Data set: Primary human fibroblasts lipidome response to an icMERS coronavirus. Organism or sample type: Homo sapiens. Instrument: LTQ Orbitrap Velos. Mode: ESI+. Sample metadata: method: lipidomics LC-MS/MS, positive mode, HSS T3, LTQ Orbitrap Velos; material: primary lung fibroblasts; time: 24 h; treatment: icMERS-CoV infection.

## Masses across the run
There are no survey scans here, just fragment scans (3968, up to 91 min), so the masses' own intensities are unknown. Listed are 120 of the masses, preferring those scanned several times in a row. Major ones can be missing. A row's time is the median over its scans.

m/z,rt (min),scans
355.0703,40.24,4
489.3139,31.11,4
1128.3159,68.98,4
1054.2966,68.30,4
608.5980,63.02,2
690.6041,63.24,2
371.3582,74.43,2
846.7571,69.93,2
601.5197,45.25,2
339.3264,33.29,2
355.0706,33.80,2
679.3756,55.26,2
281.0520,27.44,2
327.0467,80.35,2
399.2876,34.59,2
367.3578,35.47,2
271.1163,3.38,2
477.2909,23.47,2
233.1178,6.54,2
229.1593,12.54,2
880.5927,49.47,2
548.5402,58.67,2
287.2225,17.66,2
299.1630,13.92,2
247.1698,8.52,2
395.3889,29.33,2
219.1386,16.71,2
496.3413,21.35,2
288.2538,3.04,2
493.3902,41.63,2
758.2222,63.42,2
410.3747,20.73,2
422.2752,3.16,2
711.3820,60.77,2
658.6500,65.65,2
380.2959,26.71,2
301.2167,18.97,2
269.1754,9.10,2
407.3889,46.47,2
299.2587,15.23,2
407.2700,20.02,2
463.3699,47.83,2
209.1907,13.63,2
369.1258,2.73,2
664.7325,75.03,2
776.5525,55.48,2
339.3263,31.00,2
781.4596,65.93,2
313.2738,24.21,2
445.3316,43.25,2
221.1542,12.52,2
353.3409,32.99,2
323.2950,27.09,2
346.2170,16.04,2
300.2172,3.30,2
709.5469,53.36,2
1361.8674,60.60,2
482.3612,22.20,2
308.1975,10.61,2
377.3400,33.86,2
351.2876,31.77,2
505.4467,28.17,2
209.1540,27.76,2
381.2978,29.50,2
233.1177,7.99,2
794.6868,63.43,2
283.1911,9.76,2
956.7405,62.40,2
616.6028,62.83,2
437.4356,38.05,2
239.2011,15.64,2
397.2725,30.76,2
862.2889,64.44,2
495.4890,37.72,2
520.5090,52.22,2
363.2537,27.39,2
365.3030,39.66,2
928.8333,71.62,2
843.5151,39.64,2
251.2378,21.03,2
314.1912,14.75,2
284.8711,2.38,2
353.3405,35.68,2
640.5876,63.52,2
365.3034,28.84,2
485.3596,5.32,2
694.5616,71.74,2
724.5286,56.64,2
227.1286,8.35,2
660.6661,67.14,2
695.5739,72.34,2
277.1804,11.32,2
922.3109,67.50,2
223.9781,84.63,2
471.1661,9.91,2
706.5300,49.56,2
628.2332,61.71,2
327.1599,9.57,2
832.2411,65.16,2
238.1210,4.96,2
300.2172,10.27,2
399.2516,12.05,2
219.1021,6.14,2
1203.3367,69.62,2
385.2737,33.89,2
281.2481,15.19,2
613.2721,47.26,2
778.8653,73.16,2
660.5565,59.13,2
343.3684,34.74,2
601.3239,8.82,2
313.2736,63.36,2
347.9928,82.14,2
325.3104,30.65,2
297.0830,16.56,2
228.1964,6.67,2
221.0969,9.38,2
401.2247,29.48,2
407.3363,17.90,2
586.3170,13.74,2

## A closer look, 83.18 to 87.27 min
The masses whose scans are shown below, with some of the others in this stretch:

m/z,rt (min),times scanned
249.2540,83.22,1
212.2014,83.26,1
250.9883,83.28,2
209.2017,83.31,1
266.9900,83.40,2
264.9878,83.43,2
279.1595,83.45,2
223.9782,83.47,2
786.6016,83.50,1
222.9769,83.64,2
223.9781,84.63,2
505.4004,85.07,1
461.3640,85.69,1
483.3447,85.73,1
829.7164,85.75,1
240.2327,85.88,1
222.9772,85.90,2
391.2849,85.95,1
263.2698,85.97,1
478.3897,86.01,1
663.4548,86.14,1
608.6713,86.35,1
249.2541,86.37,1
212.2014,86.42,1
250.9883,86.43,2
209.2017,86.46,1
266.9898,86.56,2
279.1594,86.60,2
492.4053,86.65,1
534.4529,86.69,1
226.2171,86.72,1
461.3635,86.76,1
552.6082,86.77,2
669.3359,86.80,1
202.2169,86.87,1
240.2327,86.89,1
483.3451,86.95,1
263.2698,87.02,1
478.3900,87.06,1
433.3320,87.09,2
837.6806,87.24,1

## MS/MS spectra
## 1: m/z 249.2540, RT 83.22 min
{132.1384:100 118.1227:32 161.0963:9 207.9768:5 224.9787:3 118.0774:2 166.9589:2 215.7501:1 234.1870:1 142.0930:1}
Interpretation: Fragments with one fitting formula: 132.1384 C7H18NO+, 118.1227 C6H16NO+.

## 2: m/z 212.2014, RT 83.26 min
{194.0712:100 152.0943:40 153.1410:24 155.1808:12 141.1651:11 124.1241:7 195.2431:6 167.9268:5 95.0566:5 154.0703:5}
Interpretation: Ion formula probably C13H26NO+. This scan alone may not settle the call. Some main peaks are unassigned, so the spectrum may be mixed.

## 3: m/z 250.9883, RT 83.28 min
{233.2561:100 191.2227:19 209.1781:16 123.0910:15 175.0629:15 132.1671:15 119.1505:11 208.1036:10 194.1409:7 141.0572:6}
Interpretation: Reads as inorganic or metal-containing ion. This scan alone may not settle the call. (p = 0.78)

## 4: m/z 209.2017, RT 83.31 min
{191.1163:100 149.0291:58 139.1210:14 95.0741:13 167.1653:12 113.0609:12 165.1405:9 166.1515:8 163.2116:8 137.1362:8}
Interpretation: Composition C13H25N2+; not identified further. This scan alone may not settle the call. Some main peaks are unassigned, so the spectrum may be mixed.

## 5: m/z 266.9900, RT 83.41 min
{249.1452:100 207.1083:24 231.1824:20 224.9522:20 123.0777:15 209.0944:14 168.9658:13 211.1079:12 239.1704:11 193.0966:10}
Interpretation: Reads as inorganic or metal-containing ion. This scan alone may not settle the call. (p = 0.78)

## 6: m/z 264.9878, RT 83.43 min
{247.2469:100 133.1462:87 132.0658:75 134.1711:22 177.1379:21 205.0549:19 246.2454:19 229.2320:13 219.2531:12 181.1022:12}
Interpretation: Unknown.

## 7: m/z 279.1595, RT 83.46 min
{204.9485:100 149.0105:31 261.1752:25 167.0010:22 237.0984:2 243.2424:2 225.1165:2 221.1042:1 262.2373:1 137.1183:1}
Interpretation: Composition C16H23O4+; not identified further. This scan alone may not settle the call. Some main peaks are unassigned, so the spectrum may be mixed.

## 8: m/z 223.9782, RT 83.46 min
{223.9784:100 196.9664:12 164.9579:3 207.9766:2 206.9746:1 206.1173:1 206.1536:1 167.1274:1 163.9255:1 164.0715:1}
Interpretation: Reads as inorganic or metal-containing ion. (p = 0.80)

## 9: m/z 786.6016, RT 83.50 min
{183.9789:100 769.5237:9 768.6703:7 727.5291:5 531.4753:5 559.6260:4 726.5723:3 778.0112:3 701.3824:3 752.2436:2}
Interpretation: Ion formula probably C44H85NO8P+. (p = 0.75). Class: Glycerophospholipids.
Assigned peaks:
531.4753 C35H63O3+
727.5291 C41H76O8P+ (loss of C3H9N)

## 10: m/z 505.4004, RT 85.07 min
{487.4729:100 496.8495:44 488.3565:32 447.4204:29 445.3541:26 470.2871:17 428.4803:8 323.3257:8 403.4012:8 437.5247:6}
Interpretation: Ion formula probably C30H53N2O4+. This scan alone may not settle the call. Some main peaks are unassigned, so the spectrum may be mixed.

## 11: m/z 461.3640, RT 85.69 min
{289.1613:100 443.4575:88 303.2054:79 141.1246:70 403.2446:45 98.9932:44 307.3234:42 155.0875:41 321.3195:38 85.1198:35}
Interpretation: Ion formula probably C29H49O4+. This scan alone may not settle the call. Some main peaks are unassigned, so the spectrum may be mixed.

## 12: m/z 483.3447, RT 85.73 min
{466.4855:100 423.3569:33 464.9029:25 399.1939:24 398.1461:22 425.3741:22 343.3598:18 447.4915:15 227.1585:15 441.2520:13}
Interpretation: Ion formula probably C29H48NaO4+. Another ion of the same compound would help confirm this.

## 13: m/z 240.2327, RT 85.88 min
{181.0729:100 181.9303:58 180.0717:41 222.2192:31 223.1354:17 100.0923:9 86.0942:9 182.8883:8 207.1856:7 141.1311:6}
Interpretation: Ion formula probably C15H30NO+. This scan alone may not settle the call. Some main peaks are unassigned, so the spectrum may be mixed.

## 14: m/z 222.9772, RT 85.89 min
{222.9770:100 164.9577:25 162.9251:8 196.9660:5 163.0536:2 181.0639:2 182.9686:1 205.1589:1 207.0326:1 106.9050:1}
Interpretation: Reads as inorganic or metal-containing ion. (p = 0.80)

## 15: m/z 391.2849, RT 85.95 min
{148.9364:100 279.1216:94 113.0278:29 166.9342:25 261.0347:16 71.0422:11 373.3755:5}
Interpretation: Ion formula probably C24H39O4+. This scan alone may not settle the call. Some main peaks are unassigned, so the spectrum may be mixed.

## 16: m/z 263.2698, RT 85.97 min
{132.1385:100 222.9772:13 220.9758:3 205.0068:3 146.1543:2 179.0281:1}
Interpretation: Ion formula probably C14H35N2O2+. (p = 0.81).
Assigned peaks:
132.1385 C7H18NO+

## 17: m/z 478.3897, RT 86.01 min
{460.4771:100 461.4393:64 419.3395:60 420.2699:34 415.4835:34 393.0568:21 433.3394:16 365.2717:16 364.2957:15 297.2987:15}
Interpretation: Ion formula probably C29H52NO4+. This scan alone may not settle the call. Some main peaks are unassigned, so the spectrum may be mixed.

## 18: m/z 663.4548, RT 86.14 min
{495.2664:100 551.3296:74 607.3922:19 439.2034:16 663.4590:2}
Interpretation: [M+H]+ of C42H63O4P, probably Tris(2,4-di-tert-butylphenyl)phosphate, CC(C)(C)c1ccc(OP(=O)(Oc2ccc(C(C)(C)C)cc2C(C)(C)C)Oc2ccc(C(C)(C)C)cc2C(C)(C)C)c(C(C)(C)C)c1. (p = 0.80). Class: Organic phosphoric acids and derivatives.
Candidates for C42H63O4P [M+H]+, with the chance of each:
Tris(2,4-di-tert-butylphenyl)phosphate, CC(C)(C)c1ccc(OP(=O)(Oc2ccc(C(C)(C)C)cc2C(C)(C)C)Oc2ccc(C(C)(C)C)cc2C(C)(C)C)c(C(C)(C)C)c1, p=80%
tris(3,5-ditert-butylphenyl) phosphate, CC(C)(C)c1cc(OP(=O)(Oc2cc(C(C)(C)C)cc(C(C)(C)C)c2)Oc2cc(C(C)(C)C)cc(C(C)(C)C)c2)cc(C(C)(C)C)c1, p=4%
other, p=16%
Assigned peaks:
439.2034 C26H32O4P+
495.2664 C30H40O4P+
551.3296 C34H48O4P+
607.3922 C38H56O4P+ (loss of C4H8)
663.4590 C42H64O4P+ precursor

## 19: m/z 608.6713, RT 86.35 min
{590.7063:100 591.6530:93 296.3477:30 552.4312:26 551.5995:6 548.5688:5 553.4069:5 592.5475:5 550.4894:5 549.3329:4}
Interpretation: Composition C41H86NO+; not identified further. This scan alone may not settle the call.

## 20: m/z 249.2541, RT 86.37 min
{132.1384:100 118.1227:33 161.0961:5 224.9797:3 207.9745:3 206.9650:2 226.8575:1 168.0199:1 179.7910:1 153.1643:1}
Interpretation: Fragments with one fitting formula: 132.1384 C7H18NO+, 118.1227 C6H16NO+.

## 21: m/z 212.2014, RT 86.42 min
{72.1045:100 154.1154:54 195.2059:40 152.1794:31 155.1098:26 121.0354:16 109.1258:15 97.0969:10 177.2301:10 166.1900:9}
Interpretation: Ion formula probably C13H26NO+. Some main peaks are unassigned, so the spectrum may be mixed.

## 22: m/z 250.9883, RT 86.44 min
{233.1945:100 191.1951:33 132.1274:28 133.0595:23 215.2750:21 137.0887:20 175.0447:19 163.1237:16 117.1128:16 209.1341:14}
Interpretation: Reads as inorganic or metal-containing ion. This scan alone may not settle the call. (p = 0.78)

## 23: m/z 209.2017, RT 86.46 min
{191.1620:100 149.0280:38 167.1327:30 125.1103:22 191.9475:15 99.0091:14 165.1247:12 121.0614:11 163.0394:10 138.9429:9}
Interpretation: Composition C13H25N2+; not identified further. This scan alone may not settle the call. Some main peaks are unassigned, so the spectrum may be mixed.

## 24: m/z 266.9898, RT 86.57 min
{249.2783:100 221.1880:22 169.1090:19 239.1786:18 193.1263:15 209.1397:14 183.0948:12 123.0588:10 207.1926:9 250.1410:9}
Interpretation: Reads as inorganic or metal-containing ion. This scan alone may not settle the call. (p = 0.78)

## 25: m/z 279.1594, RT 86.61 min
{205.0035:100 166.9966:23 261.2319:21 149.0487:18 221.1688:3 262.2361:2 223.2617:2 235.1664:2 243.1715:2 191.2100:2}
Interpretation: Composition C16H23O4+; not identified further. This scan alone may not settle the call. Some main peaks are unassigned, so the spectrum may be mixed.

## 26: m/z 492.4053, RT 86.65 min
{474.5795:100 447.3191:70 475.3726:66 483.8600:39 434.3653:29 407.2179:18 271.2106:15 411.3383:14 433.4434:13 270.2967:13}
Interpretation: Ion formula probably C30H54NO4+. Some main peaks are unassigned, so the spectrum may be mixed.

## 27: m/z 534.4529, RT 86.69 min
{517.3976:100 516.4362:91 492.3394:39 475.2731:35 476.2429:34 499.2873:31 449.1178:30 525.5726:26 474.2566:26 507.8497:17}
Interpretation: Ion formula probably C33H60NO4+.

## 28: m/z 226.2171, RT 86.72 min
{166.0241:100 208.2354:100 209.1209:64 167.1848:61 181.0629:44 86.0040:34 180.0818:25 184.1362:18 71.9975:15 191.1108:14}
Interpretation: No annotation.

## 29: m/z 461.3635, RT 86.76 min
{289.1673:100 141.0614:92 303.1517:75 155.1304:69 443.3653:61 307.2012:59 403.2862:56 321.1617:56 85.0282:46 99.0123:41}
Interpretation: Ion formula probably C29H49O4+. This scan alone may not settle the call. Some main peaks are unassigned, so the spectrum may be mixed.

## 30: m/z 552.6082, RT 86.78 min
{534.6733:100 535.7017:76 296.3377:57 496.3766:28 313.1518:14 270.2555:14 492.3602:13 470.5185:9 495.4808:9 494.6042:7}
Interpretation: Reads as inorganic or metal-containing ion. (p = 0.80)

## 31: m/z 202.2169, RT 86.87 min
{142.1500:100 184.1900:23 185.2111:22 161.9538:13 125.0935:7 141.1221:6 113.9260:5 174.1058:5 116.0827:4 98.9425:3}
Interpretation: Ion formula probably C12H28NO+. Some main peaks are unassigned, so the spectrum may be mixed.

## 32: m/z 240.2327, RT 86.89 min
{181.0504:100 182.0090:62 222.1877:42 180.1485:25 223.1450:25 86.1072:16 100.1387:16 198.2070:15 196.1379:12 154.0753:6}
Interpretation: Ion formula probably C15H30NO+. This scan alone may not settle the call. Some main peaks are unassigned, so the spectrum may be mixed.

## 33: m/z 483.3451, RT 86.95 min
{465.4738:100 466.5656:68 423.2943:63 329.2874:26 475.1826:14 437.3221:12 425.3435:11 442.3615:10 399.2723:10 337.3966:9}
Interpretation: Ion formula probably C29H48NaO4+. This scan alone may not settle the call. Some main peaks are unassigned, so the spectrum may be mixed.

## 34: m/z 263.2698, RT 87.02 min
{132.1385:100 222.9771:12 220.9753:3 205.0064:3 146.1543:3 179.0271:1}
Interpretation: Ion formula probably C14H35N2O2+. (p = 0.81).
Assigned peaks:
132.1385 C7H18NO+

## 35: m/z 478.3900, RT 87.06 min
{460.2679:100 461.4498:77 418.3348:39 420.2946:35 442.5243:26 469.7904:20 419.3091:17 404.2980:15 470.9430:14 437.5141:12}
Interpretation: Ion formula probably C29H52NO4+. This scan alone may not settle the call. Some main peaks are unassigned, so the spectrum may be mixed.

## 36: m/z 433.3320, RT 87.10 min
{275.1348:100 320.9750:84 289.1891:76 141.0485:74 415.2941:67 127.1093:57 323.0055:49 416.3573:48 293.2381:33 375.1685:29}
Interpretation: Ion formula probably C27H45O4+. Some main peaks are unassigned, so the spectrum may be mixed.

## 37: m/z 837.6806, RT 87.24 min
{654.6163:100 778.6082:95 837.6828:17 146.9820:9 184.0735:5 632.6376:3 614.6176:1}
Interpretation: Likely the lipid SM 42:1;O2 (C47H95N2O6P, [M+Na]+). (p = 0.80).
Assigned peaks:
146.9820 C2H5NaO4P+
778.6082 C44H86NNaO6P+ (loss of C3H9N)
837.6828 C47H95N2NaO6P+ precursor

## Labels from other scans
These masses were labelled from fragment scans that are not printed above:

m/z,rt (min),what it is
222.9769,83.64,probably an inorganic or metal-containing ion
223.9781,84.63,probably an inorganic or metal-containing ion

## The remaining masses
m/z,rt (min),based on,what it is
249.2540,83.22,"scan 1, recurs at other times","unknown (perhaps background, or a peak's tail)"
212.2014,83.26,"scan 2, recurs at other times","tentatively C13H26NO+ (the spectrum may be mixed) (perhaps background, or a peak's tail)"
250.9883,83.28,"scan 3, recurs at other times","probably an inorganic or metal-containing ion (perhaps background, or a peak's tail)"
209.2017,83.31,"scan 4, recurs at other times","probably C13H25N2+ (the spectrum may be mixed) (perhaps background, or a peak's tail)"
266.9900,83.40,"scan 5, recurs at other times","probably an inorganic or metal-containing ion (perhaps background, or a peak's tail)"
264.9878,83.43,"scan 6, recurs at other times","unknown (perhaps background, or a peak's tail)"
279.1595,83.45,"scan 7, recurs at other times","probably C16H23O4+ (the spectrum may be mixed) (perhaps background, or a peak's tail)"
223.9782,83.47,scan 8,probably an inorganic or metal-containing ion
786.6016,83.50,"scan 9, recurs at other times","tentatively C44H85NO8P+ (perhaps background, or a peak's tail)"
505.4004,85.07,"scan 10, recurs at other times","tentatively C30H53N2O4+ (the spectrum may be mixed) (perhaps background, or a peak's tail)"
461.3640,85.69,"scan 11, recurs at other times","tentatively C29H49O4+ (the spectrum may be mixed) (perhaps background, or a peak's tail)"
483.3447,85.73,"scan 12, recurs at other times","tentatively C29H48NaO4+ (perhaps background, or a peak's tail)"
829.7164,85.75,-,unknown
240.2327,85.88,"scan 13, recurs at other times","tentatively C15H30NO+ (the spectrum may be mixed) (perhaps background, or a peak's tail)"
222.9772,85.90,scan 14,probably an inorganic or metal-containing ion
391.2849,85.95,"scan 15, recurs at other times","tentatively C24H39O4+ (the spectrum may be mixed) (perhaps background, or a peak's tail)"
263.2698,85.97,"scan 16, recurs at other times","tentatively C14H35N2O2+ (perhaps background, or a peak's tail)"
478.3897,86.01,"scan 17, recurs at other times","tentatively C29H52NO4+ (the spectrum may be mixed) (perhaps background, or a peak's tail)"
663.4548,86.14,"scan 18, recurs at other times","likely Tris(2,4-di-tert-butylphenyl)phosphate, C42H63O4P [M+H]+, usually a lab contaminant (perhaps background, or a peak's tail)"
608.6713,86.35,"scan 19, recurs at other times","probably C41H86NO+ (perhaps background, or a peak's tail)"
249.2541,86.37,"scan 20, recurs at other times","unknown (perhaps background, or a peak's tail)"
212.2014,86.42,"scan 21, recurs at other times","tentatively C13H26NO+ (the spectrum may be mixed) (perhaps background, or a peak's tail)"
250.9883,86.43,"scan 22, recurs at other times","probably an inorganic or metal-containing ion (perhaps background, or a peak's tail)"
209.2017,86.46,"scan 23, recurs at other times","probably C13H25N2+ (the spectrum may be mixed) (perhaps background, or a peak's tail)"
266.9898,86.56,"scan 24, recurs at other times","probably an inorganic or metal-containing ion (perhaps background, or a peak's tail)"
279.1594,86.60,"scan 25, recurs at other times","probably C16H23O4+ (the spectrum may be mixed) (perhaps background, or a peak's tail)"
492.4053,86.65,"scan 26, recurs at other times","tentatively C30H54NO4+ (the spectrum may be mixed) (perhaps background, or a peak's tail)"
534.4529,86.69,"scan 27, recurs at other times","tentatively C33H60NO4+ (perhaps background, or a peak's tail)"
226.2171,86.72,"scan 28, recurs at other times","unknown (perhaps background, or a peak's tail)"
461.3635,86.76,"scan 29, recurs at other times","tentatively C29H49O4+ (the spectrum may be mixed) (perhaps background, or a peak's tail)"
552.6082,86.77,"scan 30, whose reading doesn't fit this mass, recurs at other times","unknown (perhaps background, or a peak's tail)"
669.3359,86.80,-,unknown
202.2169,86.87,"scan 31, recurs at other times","tentatively C12H28NO+ (the spectrum may be mixed) (perhaps background, or a peak's tail)"
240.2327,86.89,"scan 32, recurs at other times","tentatively C15H30NO+ (the spectrum may be mixed) (perhaps background, or a peak's tail)"
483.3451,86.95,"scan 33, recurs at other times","tentatively C29H48NaO4+ (the spectrum may be mixed) (perhaps background, or a peak's tail)"
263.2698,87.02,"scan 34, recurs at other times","tentatively C14H35N2O2+ (perhaps background, or a peak's tail)"
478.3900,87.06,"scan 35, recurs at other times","tentatively C29H52NO4+ (the spectrum may be mixed) (perhaps background, or a peak's tail)"
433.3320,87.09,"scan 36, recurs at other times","tentatively C27H45O4+ (the spectrum may be mixed) (perhaps background, or a peak's tail)"
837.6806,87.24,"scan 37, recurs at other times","likely SM 42:1;O2, C47H95N2O6P [M+Na]+ (perhaps background, or a peak's tail)"